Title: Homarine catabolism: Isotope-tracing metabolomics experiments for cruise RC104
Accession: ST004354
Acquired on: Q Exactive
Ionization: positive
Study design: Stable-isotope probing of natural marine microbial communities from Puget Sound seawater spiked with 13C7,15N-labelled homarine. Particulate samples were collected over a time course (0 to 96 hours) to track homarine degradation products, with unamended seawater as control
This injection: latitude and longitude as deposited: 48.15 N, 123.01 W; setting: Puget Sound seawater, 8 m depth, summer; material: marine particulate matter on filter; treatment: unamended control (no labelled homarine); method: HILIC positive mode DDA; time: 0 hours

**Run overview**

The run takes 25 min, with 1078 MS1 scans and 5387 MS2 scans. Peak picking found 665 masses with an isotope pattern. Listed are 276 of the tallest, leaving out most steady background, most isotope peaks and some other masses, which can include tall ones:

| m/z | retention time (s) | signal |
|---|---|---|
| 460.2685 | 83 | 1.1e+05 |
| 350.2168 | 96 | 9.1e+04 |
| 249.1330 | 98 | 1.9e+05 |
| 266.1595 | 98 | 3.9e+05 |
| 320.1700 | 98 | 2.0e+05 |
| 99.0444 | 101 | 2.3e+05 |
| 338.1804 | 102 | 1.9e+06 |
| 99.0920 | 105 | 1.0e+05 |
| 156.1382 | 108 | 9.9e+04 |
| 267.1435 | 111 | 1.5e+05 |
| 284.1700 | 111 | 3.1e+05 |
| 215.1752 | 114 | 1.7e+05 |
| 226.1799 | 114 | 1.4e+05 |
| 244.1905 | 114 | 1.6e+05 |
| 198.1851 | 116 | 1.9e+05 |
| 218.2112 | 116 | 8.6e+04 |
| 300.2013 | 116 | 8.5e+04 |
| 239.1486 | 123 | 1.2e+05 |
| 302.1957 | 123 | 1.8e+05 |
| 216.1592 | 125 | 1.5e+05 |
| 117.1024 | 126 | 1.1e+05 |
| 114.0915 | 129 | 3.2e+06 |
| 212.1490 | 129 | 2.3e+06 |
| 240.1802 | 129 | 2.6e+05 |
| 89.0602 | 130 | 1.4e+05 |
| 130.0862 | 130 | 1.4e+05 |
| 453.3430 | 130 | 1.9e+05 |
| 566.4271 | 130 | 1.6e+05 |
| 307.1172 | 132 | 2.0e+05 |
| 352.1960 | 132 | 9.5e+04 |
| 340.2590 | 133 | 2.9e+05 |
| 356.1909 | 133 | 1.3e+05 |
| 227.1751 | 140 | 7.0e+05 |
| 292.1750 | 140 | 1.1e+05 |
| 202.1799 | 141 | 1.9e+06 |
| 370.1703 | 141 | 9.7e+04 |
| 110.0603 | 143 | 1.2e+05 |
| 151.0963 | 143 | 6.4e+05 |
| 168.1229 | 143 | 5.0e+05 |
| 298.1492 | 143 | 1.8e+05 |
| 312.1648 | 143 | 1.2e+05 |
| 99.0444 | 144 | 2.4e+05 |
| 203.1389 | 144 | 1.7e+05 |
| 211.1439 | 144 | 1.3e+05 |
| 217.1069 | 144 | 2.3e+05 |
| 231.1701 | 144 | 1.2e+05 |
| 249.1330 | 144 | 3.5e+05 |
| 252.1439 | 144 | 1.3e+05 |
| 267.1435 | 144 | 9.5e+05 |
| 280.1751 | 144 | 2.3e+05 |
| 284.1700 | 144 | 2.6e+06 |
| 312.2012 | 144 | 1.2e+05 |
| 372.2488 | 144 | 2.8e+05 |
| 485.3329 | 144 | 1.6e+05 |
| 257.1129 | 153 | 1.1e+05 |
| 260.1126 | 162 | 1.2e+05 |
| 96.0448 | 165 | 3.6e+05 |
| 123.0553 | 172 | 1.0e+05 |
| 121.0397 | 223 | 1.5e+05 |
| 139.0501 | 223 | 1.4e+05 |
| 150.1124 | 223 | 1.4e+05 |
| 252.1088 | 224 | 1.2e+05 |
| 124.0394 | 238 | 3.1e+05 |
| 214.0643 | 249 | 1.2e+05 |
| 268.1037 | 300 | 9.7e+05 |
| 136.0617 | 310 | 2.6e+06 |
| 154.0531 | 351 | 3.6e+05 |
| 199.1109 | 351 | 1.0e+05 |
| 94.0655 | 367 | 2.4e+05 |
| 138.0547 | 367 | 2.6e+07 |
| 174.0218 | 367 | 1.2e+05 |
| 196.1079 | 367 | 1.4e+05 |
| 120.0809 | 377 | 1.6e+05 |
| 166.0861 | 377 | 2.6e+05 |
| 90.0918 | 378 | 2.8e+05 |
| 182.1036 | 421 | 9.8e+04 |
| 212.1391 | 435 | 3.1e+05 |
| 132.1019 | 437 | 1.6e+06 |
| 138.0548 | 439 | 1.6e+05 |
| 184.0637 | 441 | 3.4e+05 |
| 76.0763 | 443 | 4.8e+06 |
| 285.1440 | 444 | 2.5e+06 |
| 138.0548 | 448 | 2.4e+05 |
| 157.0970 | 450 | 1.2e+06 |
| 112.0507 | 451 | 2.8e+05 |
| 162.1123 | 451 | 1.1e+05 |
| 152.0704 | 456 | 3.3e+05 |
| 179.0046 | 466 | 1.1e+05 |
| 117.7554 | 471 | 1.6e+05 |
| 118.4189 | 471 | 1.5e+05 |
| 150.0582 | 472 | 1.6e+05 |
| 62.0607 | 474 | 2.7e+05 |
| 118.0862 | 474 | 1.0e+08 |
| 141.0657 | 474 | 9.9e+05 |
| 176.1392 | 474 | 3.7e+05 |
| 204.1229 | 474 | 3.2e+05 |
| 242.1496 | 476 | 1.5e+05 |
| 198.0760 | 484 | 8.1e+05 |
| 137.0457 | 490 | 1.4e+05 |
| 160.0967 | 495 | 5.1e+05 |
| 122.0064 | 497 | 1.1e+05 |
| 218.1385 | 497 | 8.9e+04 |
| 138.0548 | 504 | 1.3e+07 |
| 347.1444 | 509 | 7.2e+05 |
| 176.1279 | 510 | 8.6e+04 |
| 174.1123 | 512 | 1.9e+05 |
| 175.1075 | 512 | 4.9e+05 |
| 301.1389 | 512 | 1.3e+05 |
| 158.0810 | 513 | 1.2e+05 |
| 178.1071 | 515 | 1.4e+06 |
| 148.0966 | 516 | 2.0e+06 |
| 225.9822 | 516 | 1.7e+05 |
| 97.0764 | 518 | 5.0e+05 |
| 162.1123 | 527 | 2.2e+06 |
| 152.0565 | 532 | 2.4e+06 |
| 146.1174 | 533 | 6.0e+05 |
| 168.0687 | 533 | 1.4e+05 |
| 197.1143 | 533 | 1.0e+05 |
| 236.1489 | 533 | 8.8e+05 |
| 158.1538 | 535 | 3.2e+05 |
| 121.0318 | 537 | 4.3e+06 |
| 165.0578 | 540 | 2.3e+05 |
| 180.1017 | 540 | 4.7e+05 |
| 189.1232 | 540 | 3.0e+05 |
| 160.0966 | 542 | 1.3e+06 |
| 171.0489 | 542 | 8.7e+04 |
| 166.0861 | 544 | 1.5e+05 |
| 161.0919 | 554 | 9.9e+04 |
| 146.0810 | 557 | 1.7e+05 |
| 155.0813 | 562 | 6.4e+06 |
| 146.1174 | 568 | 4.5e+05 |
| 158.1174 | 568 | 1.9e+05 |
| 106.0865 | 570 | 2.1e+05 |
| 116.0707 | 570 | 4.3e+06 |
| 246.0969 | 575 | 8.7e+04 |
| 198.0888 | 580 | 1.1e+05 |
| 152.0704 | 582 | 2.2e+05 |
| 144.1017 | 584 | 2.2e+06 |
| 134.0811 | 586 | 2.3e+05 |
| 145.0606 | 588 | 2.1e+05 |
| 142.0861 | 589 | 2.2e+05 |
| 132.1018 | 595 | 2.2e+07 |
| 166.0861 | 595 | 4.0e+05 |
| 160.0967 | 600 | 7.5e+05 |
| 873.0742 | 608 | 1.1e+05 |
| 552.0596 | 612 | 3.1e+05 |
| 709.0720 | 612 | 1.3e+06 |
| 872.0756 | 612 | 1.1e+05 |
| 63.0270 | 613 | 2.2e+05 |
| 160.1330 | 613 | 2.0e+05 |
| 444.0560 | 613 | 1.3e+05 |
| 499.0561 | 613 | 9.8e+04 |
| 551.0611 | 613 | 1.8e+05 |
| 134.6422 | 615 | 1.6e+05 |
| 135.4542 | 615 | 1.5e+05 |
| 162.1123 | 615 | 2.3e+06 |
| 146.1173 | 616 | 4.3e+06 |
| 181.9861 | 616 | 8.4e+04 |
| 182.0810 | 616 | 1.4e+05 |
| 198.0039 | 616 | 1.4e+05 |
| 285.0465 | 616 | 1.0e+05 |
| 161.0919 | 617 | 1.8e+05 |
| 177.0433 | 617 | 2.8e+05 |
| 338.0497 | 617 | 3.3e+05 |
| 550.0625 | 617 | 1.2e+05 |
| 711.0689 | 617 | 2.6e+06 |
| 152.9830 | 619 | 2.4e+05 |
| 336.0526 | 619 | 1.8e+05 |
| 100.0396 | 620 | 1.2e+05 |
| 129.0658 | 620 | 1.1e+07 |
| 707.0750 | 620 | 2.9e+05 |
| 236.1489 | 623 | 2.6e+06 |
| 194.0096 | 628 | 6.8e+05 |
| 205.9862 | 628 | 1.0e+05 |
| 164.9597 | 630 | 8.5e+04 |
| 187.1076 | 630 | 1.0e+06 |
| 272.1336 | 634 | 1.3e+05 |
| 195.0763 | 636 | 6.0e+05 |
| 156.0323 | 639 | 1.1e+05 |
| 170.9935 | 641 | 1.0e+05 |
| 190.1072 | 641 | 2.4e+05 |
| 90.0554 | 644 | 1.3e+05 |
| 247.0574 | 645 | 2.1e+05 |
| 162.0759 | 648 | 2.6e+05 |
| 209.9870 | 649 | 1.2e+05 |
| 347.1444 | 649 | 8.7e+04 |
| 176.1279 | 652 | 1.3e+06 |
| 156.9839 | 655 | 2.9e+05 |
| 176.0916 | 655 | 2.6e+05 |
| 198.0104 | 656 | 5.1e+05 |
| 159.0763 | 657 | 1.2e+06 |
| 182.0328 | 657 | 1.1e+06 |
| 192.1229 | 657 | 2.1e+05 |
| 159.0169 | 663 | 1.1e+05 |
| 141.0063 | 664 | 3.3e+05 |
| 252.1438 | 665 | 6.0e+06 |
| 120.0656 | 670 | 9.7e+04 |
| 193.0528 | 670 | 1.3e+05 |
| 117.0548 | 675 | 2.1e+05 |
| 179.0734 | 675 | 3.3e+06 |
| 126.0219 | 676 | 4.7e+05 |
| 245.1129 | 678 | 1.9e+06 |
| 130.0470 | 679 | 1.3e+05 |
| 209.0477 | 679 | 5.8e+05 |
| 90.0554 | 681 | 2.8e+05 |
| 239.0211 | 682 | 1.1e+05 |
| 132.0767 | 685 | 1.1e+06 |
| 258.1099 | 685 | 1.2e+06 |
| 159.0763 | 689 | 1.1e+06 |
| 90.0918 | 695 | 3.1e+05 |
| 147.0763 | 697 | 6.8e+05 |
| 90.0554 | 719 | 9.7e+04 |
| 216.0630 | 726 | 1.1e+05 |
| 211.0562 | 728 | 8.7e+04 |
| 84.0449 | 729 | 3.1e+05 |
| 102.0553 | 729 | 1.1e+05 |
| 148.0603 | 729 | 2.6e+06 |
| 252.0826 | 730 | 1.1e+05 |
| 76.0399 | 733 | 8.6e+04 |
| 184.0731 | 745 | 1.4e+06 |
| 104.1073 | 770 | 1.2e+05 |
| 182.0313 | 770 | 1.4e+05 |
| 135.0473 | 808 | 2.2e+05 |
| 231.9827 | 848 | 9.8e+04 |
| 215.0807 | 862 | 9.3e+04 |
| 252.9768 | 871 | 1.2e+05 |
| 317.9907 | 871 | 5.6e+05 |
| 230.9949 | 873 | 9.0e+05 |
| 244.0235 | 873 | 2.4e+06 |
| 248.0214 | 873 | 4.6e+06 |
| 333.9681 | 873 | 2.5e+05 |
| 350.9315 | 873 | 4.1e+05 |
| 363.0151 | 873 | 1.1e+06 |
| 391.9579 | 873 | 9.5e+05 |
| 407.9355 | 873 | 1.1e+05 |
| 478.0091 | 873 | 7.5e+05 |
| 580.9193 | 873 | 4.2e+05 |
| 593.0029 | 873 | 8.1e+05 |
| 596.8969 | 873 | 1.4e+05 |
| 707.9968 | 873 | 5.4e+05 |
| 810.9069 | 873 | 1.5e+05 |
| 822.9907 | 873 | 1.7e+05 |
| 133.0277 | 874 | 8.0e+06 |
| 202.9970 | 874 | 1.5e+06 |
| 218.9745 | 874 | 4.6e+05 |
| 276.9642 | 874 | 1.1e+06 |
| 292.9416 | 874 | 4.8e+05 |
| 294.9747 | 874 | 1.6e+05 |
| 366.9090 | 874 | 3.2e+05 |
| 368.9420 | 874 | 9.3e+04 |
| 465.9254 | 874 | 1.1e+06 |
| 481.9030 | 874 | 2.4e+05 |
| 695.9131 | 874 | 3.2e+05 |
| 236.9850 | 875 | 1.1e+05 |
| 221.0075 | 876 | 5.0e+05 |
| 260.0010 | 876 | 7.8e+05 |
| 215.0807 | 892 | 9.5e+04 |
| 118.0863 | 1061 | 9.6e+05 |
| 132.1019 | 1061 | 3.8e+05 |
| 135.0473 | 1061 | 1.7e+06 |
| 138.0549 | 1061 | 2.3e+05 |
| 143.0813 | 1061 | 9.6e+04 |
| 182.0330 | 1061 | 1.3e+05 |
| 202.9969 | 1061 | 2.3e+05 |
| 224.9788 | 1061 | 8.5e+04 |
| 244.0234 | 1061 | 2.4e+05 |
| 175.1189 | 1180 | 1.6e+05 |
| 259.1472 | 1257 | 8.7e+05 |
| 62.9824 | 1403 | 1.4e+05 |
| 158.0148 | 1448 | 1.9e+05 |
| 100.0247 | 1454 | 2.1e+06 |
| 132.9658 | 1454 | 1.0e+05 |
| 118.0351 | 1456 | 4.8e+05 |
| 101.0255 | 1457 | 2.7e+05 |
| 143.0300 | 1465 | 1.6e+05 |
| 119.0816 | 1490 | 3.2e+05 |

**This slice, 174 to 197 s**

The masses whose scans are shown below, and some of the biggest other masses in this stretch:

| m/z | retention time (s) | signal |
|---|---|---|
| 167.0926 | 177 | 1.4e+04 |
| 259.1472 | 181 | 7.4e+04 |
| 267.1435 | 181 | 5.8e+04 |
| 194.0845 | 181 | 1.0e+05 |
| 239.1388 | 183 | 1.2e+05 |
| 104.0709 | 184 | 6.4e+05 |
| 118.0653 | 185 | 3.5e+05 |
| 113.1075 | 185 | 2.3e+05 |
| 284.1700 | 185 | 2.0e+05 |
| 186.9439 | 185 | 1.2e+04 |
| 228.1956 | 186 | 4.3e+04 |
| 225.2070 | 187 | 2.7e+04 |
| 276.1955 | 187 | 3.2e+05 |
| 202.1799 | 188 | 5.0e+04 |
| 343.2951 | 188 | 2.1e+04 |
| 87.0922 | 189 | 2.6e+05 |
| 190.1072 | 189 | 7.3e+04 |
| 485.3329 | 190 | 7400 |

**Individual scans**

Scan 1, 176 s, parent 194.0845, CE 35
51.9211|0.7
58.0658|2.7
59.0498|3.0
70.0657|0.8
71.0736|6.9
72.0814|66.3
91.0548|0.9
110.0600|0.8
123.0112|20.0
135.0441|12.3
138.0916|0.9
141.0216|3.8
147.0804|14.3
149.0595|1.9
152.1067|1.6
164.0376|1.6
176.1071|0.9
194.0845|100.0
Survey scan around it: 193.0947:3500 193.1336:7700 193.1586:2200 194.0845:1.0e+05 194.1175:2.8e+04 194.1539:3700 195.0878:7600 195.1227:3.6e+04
Ion formula probably C7H16NO3S+. (p = 0.77).
Peak assignments:
58.0658 C3H8N+ loss of C4H8O3S
59.0498 C3H7O+ loss of C4H9NO2S
72.0814 C4H10N+ loss of C3H6O3S
123.0112 C3H7O3S+ loss of C4H9N
194.0845 C7H16NO3S+ precursor

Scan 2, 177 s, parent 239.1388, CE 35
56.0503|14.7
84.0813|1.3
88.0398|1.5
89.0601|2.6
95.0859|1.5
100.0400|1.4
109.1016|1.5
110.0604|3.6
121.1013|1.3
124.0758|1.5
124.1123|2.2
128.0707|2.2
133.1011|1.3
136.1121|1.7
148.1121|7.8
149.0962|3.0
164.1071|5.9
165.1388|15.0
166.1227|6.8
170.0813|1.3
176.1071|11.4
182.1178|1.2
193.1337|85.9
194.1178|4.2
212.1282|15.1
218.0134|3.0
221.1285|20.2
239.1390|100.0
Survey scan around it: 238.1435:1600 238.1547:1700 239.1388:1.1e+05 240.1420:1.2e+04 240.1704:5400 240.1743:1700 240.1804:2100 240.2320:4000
Composition C12H19N2O3+; not identified further. (p = 0.98). Likely class: Carboxylic acids and derivatives.
Peak assignments:
56.0503 C3H6N+ loss of C9H13NO3
110.0604 C6H8NO+ loss of C6H11NO2
148.1121 C10H14N+ loss of C2H5NO3
164.1071 C10H14NO+ loss of C2H5NO2
165.1388 C10H17N2+ loss of C2H2O3
166.1227 C10H16NO+ loss of C2H3NO2
176.1071 C11H14NO+ loss of CH5NO2
193.1337 C11H17N2O+ loss of CH2O2
194.1178 C11H16NO2+ loss of CH3NO
212.1282 C11H18NO3+ loss of HCN
221.1285 C12H17N2O2+ loss of H2O
239.1390 C12H19N2O3+ precursor
Candidates for C12H18N2O3 [M+H]+, with the chance of each:
0.04 O=C(O)C1C2CNCC(C2)C2CCCC(=O)N21
0.04 2-amino-6-(2-formyl-5-methylpyrrol-1-yl)hexanoic acid, Cc1ccc(C=O)n1CCCCC(N)C(=O)O (in silico)
0.03 O=C(O)C1CC2(CN1)CC1(CCCC1)NC2=O
0.89 not listed

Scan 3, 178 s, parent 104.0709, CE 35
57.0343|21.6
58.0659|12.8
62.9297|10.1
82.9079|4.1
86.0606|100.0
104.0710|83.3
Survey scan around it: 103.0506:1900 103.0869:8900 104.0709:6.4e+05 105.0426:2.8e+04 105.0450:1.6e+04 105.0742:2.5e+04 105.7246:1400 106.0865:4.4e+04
Likely 3-aminoisobutanoic acid, CC(CN)C(=O)O (C4H9NO2, [M+H]+). (p = 0.80).
Peak assignments:
57.0343 C3H5O+ loss of CH5NO
58.0659 C3H8N+ loss of CH2O2
86.0606 C4H8NO+ loss of H2O
104.0710 C4H10NO2+ precursor
Candidates for C4H9NO2 [M+H]+, with the chance of each:
0.80 3-aminoisobutanoic acid, CC(CN)C(=O)O
0.20 not listed

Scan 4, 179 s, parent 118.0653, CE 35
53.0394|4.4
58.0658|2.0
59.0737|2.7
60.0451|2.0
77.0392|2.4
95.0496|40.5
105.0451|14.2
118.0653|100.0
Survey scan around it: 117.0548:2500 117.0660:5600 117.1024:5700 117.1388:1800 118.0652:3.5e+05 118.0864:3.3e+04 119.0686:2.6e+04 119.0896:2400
Ion formula probably C8H8N+.

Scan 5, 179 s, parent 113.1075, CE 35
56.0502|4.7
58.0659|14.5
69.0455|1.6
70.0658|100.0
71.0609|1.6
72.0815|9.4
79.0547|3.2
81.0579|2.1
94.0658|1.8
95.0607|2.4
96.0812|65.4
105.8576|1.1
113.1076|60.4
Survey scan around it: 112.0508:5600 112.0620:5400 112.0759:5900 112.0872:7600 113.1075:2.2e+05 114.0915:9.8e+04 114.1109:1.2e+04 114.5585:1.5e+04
C6H13N2+; most likely C6H12N2 as [M+H]+. No structure assigned. (p = 0.96).
Peak assignments:
56.0502 C3H6N+ loss of C3H7N
58.0659 C3H8N+ loss of C3H5N
70.0658 C4H8N+ loss of C2H5N
72.0815 C4H10N+ loss of C2H3N
96.0812 C6H10N+ loss of NH3
113.1076 C6H13N2+ precursor

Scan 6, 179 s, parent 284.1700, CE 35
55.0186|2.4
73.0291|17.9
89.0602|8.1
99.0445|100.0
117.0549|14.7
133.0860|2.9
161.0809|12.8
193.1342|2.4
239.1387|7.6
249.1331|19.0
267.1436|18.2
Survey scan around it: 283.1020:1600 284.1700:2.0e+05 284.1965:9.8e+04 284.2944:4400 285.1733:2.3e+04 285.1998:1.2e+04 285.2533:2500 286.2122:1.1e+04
C11H26NO7+; most likely C11H22O7 as [M+NH4]+. No structure assigned. (p = 1.00).
Peak assignments:
73.0291 C3H5O2+
89.0602 C4H9O2+ loss of C7H17NO5
99.0445 C5H7O2+
117.0549 C5H9O3+
249.1331 C11H21O6+ loss of H2O + NH3
267.1436 C11H23O7+ loss of NH3
Candidates for C11H22O7 [M+NH4]+, with the chance of each:
0.10 O=C(O)CCOCCOCCOCCOCCO (in silico)
0.05 O=C(CCOCCOCCOCCO)OCCO (in silico)
0.85 not listed

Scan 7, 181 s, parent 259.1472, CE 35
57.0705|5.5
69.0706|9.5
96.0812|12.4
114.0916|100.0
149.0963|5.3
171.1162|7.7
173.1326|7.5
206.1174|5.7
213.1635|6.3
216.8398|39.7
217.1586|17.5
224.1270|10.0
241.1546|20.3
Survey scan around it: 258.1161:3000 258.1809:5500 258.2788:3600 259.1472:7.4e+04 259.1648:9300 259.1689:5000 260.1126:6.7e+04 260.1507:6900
Fragments with one fitting formula: 114.0916 C6H12NO+, 96.0812 C6H10N+, 69.0706 C5H9+, 57.0705 C4H9+.

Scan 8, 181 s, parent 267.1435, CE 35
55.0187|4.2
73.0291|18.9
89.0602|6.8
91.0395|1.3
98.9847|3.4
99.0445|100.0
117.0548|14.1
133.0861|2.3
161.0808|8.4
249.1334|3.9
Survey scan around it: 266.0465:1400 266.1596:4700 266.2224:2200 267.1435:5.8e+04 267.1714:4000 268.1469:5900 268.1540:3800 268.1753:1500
Composition C11H23O7+; not identified further. (p = 1.00).
Peak assignments:
55.0187 C3H3O+
73.0291 C3H5O2+ loss of C8H18O5
89.0602 C4H9O2+ loss of C7H14O5
99.0445 C5H7O2+
117.0548 C5H9O3+ loss of C6H14O4
161.0808 C7H13O4+ loss of C4H10O3

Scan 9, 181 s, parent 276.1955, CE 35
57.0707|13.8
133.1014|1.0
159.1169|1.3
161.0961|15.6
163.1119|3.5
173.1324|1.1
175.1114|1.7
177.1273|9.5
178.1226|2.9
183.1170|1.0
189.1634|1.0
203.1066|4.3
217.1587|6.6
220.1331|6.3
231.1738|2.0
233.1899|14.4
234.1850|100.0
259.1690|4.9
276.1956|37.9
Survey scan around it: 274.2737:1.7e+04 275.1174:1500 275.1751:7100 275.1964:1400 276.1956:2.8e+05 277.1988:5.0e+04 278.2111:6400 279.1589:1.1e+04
Composition C17H26NO2+; not identified further. (p = 0.93).
Peak assignments:
57.0707 C4H9+
161.0961 C11H13O+ loss of C6H13NO
177.1273 C12H17O+ loss of C5H9NO
203.1066 C13H15O2+ loss of C4H11N
217.1587 C15H21O+ loss of C2H5NO
220.1331 C13H18NO2+ loss of C4H8
233.1899 C16H25O+ loss of HNCO
234.1850 C15H24NO+ loss of C2H2O
259.1690 C17H23O2+ loss of NH3
276.1956 C17H26NO2+ precursor
Candidates for C17H25NO2 [M+H]+, with the chance of each:
0.10 CC(C)(C)c1cc(C2CC(=O)N2)cc(C(C)(C)C)c1O (in silico)
0.03 3-(3,5-ditert-butyl-2-hydroxyphenyl)prop-2-enamide, CC(C)(C)c1cc(C=CC(N)=O)c(O)c(C(C)(C)C)c1
0.87 not listed

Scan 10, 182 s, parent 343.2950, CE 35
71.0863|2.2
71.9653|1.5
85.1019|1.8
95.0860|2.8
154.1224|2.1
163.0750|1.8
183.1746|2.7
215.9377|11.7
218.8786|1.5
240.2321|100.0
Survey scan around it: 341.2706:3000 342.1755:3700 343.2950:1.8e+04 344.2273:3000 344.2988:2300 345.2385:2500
Composition C19H39N2O3+; not identified further. (p = 1.00). Likely class: Carboxylic acids and derivatives.
Peak assignments:
240.2321 C15H30NO+ loss of C4H9NO2

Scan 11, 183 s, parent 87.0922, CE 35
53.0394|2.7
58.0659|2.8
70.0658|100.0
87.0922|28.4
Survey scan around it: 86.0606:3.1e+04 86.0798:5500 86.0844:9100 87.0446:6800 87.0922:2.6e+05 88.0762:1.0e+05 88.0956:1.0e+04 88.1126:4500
C4H11N2+; most likely C4H10N2 as [M+H]+. No structure assigned. (p = 0.85).
Peak assignments:
70.0658 C4H8N+ loss of NH3
87.0922 C4H11N2+ precursor
Candidates for C4H10N2 [M+H]+, with the chance of each:
0.11 2-methylprop-1-ene-1,1-diamine, CC(C)=C(N)N
0.04 1-imino-2-methylpropan-2-amine, CC(C)(N)C=N
0.04 but-3-ene-1,1-diamine, C=CCC(N)N
0.04 2-(methylideneamino)propan-2-amine, C=NC(C)(C)N
0.03 pyrrolidin-3-amine, NC1CCNC1
0.74 not listed

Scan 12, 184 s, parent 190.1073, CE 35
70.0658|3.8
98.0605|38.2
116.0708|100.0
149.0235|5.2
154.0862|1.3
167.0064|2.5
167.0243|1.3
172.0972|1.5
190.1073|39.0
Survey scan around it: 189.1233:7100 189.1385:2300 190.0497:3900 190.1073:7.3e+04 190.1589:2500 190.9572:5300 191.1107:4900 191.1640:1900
Composition C8H16NO4+; not identified further. (p = 1.00). Likely class: Carboxylic acids and derivatives.
Peak assignments:
98.0605 C5H8NO+ loss of C3H8O3
116.0708 C5H10NO2+ loss of C3H6O2
190.1073 C8H16NO4+ precursor

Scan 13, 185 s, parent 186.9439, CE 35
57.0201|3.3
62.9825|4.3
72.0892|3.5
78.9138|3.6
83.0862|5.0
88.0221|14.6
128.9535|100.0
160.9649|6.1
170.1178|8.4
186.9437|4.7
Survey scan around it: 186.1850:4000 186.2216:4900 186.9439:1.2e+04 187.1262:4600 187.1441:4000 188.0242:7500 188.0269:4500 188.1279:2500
Likely inorganic or metal-containing ion. (p = 0.80)

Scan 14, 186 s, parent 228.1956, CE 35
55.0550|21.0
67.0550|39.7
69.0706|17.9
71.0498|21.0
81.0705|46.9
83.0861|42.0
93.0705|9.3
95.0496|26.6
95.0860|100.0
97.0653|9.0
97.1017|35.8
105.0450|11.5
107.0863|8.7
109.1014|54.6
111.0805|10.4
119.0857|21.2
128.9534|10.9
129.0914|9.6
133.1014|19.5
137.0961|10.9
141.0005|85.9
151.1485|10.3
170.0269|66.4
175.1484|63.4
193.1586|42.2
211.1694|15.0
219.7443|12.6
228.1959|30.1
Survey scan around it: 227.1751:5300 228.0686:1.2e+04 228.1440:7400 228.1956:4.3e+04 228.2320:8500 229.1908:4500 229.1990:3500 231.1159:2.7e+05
Composition C13H26NO2+; not identified further. (p = 1.00).
Peak assignments:
55.0550 C4H7+ loss of C9H19NO2
67.0550 C5H7+ loss of C8H19NO2
69.0706 C5H9+ loss of C8H17NO2
71.0498 C4H7O+ loss of C9H19NO
81.0705 C6H9+ loss of C7H17NO2
83.0861 C6H11+ loss of C7H15NO2
93.0705 C7H9+
95.0496 C6H7O+
95.0860 C7H11+ loss of C6H15NO2
97.0653 C6H9O+ loss of C7H17NO
97.1017 C7H13+ loss of C6H13NO2
107.0863 C8H11+
109.1014 C8H13+ loss of C5H13NO2
111.0805 C7H11O+ loss of C6H15NO
119.0857 C9H11+
129.0914 C7H13O2+ loss of C6H13N
133.1014 C10H13+
151.1485 C11H19+ loss of C2H7NO2
175.1484 C13H19+ loss of 2 H2O + NH3
193.1586 C13H21O+ loss of H2O + NH3
211.1694 C13H23O2+ loss of NH3
228.1959 C13H26NO2+ precursor

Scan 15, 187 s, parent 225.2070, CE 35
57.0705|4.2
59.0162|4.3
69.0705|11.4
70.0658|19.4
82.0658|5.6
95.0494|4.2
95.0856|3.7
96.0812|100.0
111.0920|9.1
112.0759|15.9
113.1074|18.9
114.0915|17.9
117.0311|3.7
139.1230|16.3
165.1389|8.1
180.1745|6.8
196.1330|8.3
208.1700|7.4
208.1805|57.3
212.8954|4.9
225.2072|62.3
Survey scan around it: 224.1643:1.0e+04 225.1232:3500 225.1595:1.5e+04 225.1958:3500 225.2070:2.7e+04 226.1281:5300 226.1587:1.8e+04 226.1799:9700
Composition C12H25N4+; not identified further. (p = 0.93).
Peak assignments:
57.0705 C4H9+ loss of C8H16N4
69.0705 C5H9+ loss of C7H16N4
70.0658 C4H8N+ loss of C8H17N3
82.0658 C5H8N+ loss of C7H17N3
96.0812 C6H10N+ loss of C6H15N3
111.0920 C6H11N2+ loss of C6H14N2
113.1074 C6H13N2+ loss of C6H12N2
139.1230 C8H15N2+ loss of C4H10N2
165.1389 C10H17N2+ loss of C2H8N2
208.1805 C12H22N3+ loss of NH3
225.2072 C12H25N4+ precursor

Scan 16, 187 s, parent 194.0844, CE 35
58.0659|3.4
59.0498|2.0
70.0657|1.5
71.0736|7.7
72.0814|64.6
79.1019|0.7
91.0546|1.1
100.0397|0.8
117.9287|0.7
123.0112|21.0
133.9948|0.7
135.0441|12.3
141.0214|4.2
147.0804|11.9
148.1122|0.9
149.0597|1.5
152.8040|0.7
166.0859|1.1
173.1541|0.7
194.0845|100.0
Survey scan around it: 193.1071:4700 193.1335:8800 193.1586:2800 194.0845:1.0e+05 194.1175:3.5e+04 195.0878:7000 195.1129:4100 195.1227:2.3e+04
Ion formula probably C7H16NO3S+. (p = 0.77).
Peak assignments:
58.0659 C3H8N+ loss of C4H8O3S
72.0814 C4H10N+ loss of C3H6O3S
123.0112 C3H7O3S+ loss of C4H9N
194.0845 C7H16NO3S+ precursor

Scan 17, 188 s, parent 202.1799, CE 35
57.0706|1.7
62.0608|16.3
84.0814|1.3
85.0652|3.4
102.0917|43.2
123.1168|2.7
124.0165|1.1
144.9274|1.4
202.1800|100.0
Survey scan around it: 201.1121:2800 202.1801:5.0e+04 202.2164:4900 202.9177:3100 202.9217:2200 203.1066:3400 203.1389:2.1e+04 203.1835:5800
Likely 4-Hydroxy-1-(2-hydroxyethyl)-2,2,6,6-tetramethylpiperidine, CC1(C)CC(O)CC(C)(C)N1CCO (C11H23NO2, [M+H]+). (p = 0.78). Likely class: Piperidines.
Peak assignments:
62.0608 C2H8NO+ loss of C9H16O
85.0652 C5H9O+ loss of C6H15NO
102.0917 C5H12NO+ loss of C6H12O
123.1168 C9H15+
202.1800 C11H24NO2+ precursor
Candidates for C11H23NO2 [M+H]+, with the chance of each:
0.78 4-Hydroxy-1-(2-hydroxyethyl)-2,2,6,6-tetramethylpiperidine, CC1(C)CC(O)CC(C)(C)N1CCO
0.04 1-(2-hydroxyethyl)-2,2,5,6-tetramethylpiperidin-4-ol, CC1C(O)CC(C)(C)N(CCO)C1C
0.04 1-(2-hydroxyethyl)-2,2,5,5-tetramethylpiperidin-4-ol, CC1(C)CN(CCO)C(C)(C)CC1O
0.14 not listed

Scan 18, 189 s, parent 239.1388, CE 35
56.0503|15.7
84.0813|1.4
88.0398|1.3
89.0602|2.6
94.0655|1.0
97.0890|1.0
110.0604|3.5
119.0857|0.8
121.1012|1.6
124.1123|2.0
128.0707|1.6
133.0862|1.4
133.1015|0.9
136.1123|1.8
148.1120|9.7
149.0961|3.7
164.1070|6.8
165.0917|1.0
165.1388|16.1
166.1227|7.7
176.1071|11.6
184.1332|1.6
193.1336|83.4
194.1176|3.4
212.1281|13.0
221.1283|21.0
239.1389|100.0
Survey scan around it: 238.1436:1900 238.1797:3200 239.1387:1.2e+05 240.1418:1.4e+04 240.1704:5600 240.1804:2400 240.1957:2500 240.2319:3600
Composition C12H19N2O3+; not identified further. (p = 0.98). Likely class: Carboxylic acids and derivatives.
Peak assignments:
56.0503 C3H6N+ loss of C9H13NO3
110.0604 C6H8NO+ loss of C6H11NO2
148.1120 C10H14N+ loss of C2H5NO3
149.0961 C10H13O+ loss of C2H6N2O2
164.1070 C10H14NO+ loss of C2H5NO2
165.1388 C10H17N2+ loss of C2H2O3
166.1227 C10H16NO+ loss of C2H3NO2
176.1071 C11H14NO+ loss of CH5NO2
193.1336 C11H17N2O+ loss of CH2O2
194.1176 C11H16NO2+ loss of CH3NO
212.1281 C11H18NO3+ loss of HCN
221.1283 C12H17N2O2+ loss of H2O
239.1389 C12H19N2O3+ precursor
Candidates for C12H18N2O3 [M+H]+, with the chance of each:
0.04 O=C(O)C1C2CNCC(C2)C2CCCC(=O)N21
0.04 2-amino-6-(2-formyl-5-methylpyrrol-1-yl)hexanoic acid, Cc1ccc(C=O)n1CCCCC(N)C(=O)O (in silico)
0.03 O=C(O)C1CC2(CN1)CC1(CCCC1)NC2=O
0.89 not listed

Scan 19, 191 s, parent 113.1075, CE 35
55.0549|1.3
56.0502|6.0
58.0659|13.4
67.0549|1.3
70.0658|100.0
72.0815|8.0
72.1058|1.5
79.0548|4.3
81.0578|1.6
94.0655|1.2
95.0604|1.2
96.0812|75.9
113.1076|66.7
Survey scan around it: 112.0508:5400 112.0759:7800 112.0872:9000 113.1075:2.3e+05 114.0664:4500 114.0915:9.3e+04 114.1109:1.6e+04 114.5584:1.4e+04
Composition C6H13N2+; not identified further. (p = 1.00).
Peak assignments:
56.0502 C3H6N+ loss of C3H7N
58.0659 C3H8N+ loss of C3H5N
70.0658 C4H8N+ loss of C2H5N
72.0815 C4H10N+ loss of C2H3N
96.0812 C6H10N+ loss of NH3
113.1076 C6H13N2+ precursor

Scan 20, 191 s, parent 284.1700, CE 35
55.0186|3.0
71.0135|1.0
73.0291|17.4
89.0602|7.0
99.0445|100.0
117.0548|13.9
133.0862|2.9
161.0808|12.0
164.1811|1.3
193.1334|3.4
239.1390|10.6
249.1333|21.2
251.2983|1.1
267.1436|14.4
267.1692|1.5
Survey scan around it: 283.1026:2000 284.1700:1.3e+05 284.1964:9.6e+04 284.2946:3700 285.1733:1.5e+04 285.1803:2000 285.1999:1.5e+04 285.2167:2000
Composition C11H26NO7+; not identified further. (p = 1.00).
Peak assignments:
73.0291 C3H5O2+
89.0602 C4H9O2+ loss of C7H17NO5
99.0445 C5H7O2+
117.0548 C5H9O3+
249.1333 C11H21O6+ loss of H2O + NH3
267.1436 C11H23O7+ loss of NH3

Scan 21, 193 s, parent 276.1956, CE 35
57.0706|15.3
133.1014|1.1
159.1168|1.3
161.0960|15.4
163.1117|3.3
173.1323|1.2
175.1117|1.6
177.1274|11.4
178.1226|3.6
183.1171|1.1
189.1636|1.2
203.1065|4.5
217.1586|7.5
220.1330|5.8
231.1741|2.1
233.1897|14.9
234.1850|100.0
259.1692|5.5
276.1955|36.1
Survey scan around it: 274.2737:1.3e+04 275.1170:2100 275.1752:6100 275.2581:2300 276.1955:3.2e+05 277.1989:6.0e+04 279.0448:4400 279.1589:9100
Composition C17H26NO2+; not identified further. (p = 0.93).
Peak assignments:
57.0706 C4H9+
161.0960 C11H13O+ loss of C6H13NO
177.1274 C12H17O+ loss of C5H9NO
203.1065 C13H15O2+ loss of C4H11N
217.1586 C15H21O+ loss of C2H5NO
220.1330 C13H18NO2+ loss of C4H8
233.1897 C16H25O+ loss of HNCO
234.1850 C15H24NO+ loss of C2H2O
259.1692 C17H23O2+ loss of NH3
276.1955 C17H26NO2+ precursor
Candidates for C17H25NO2 [M+H]+, with the chance of each:
0.10 CC(C)(C)c1cc(C2CC(=O)N2)cc(C(C)(C)C)c1O (in silico)
0.03 3-(3,5-ditert-butyl-2-hydroxyphenyl)prop-2-enamide, CC(C)(C)c1cc(C=CC(N)=O)c(O)c(C(C)(C)C)c1
0.87 not listed

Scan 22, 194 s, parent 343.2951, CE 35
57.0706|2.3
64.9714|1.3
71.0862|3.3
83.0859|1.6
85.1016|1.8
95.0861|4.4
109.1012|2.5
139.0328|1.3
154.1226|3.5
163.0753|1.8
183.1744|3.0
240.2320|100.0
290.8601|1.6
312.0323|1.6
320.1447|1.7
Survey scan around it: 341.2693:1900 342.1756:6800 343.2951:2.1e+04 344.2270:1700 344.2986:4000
[M]+ of Lauramidopropyl betaine (C19H39N2O3); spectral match. CCCCCCCCCCCC(=O)NCCC[N+](C)(C)CC(=O)O The spectrum does not place double bonds or branches. (Organic acids and derivatives / Carboxylic acids and derivatives).
Peak assignments:
57.0706 C4H9+
71.0862 C5H11+
85.1016 C6H13+
95.0861 C7H11+
109.1012 C8H13+
240.2320 C15H30NO+ loss of C4H9NO2

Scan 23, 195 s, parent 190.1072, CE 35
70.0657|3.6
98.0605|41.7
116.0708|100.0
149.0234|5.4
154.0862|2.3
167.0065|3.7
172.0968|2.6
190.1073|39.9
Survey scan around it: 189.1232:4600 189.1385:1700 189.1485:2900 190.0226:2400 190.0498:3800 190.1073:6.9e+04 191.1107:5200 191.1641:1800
Composition C8H16NO4+; not identified further. (p = 1.00). Likely class: Carboxylic acids and derivatives.
Peak assignments:
98.0605 C5H8NO+ loss of C3H8O3
116.0708 C5H10NO2+ loss of C3H6O2
190.1073 C8H16NO4+ precursor

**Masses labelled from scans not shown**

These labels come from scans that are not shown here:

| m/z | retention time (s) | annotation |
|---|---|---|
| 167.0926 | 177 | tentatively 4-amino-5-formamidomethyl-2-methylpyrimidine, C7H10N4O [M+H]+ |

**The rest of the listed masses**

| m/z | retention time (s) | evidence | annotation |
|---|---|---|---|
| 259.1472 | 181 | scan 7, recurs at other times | no label (perhaps background, or a peak's tail) |
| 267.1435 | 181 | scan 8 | C11H23O7+ |
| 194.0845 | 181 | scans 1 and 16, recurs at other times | tentatively C7H16NO3S+ (perhaps background, or a peak's tail) |
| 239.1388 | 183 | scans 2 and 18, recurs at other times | C12H19N2O3+ (perhaps background, or a peak's tail) |
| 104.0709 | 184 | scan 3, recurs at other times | likely 3-aminoisobutanoic acid, C4H9NO2 [M+H]+ (perhaps background, or a peak's tail) |
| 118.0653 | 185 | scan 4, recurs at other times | tentatively C8H8N+ (perhaps background, or a peak's tail) |
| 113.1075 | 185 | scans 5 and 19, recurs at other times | probably C6H12N2 [M+H]+ (perhaps background, or a peak's tail) |
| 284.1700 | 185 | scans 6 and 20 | probably C11H22O7 [M+NH4]+ |
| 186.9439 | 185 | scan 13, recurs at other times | probably an inorganic or metal-containing ion (perhaps background, or a peak's tail) |
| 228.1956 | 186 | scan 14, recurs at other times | C13H26NO2+ (perhaps background, or a peak's tail) |
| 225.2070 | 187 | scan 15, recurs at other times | C12H25N4+ (perhaps background, or a peak's tail) |
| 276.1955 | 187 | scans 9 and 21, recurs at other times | C17H26NO2+ (perhaps background, or a peak's tail) |
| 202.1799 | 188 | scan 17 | likely 4-Hydroxy-1-(2-hydroxyethyl)-2,2,6,6-tetramethylpiperidine, C11H23NO2 [M+H]+, usually a lab contaminant |
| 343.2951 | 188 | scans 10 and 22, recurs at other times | putatively Lauramidopropyl betaine or an isomer, C19H39N2O3 [M]+, usually a lab contaminant (perhaps background, or a peak's tail) |
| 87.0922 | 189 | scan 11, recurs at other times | probably C4H10N2 [M+H]+ (perhaps background, or a peak's tail) |
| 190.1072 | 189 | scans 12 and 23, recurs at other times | C8H16NO4+ (perhaps background, or a peak's tail) |
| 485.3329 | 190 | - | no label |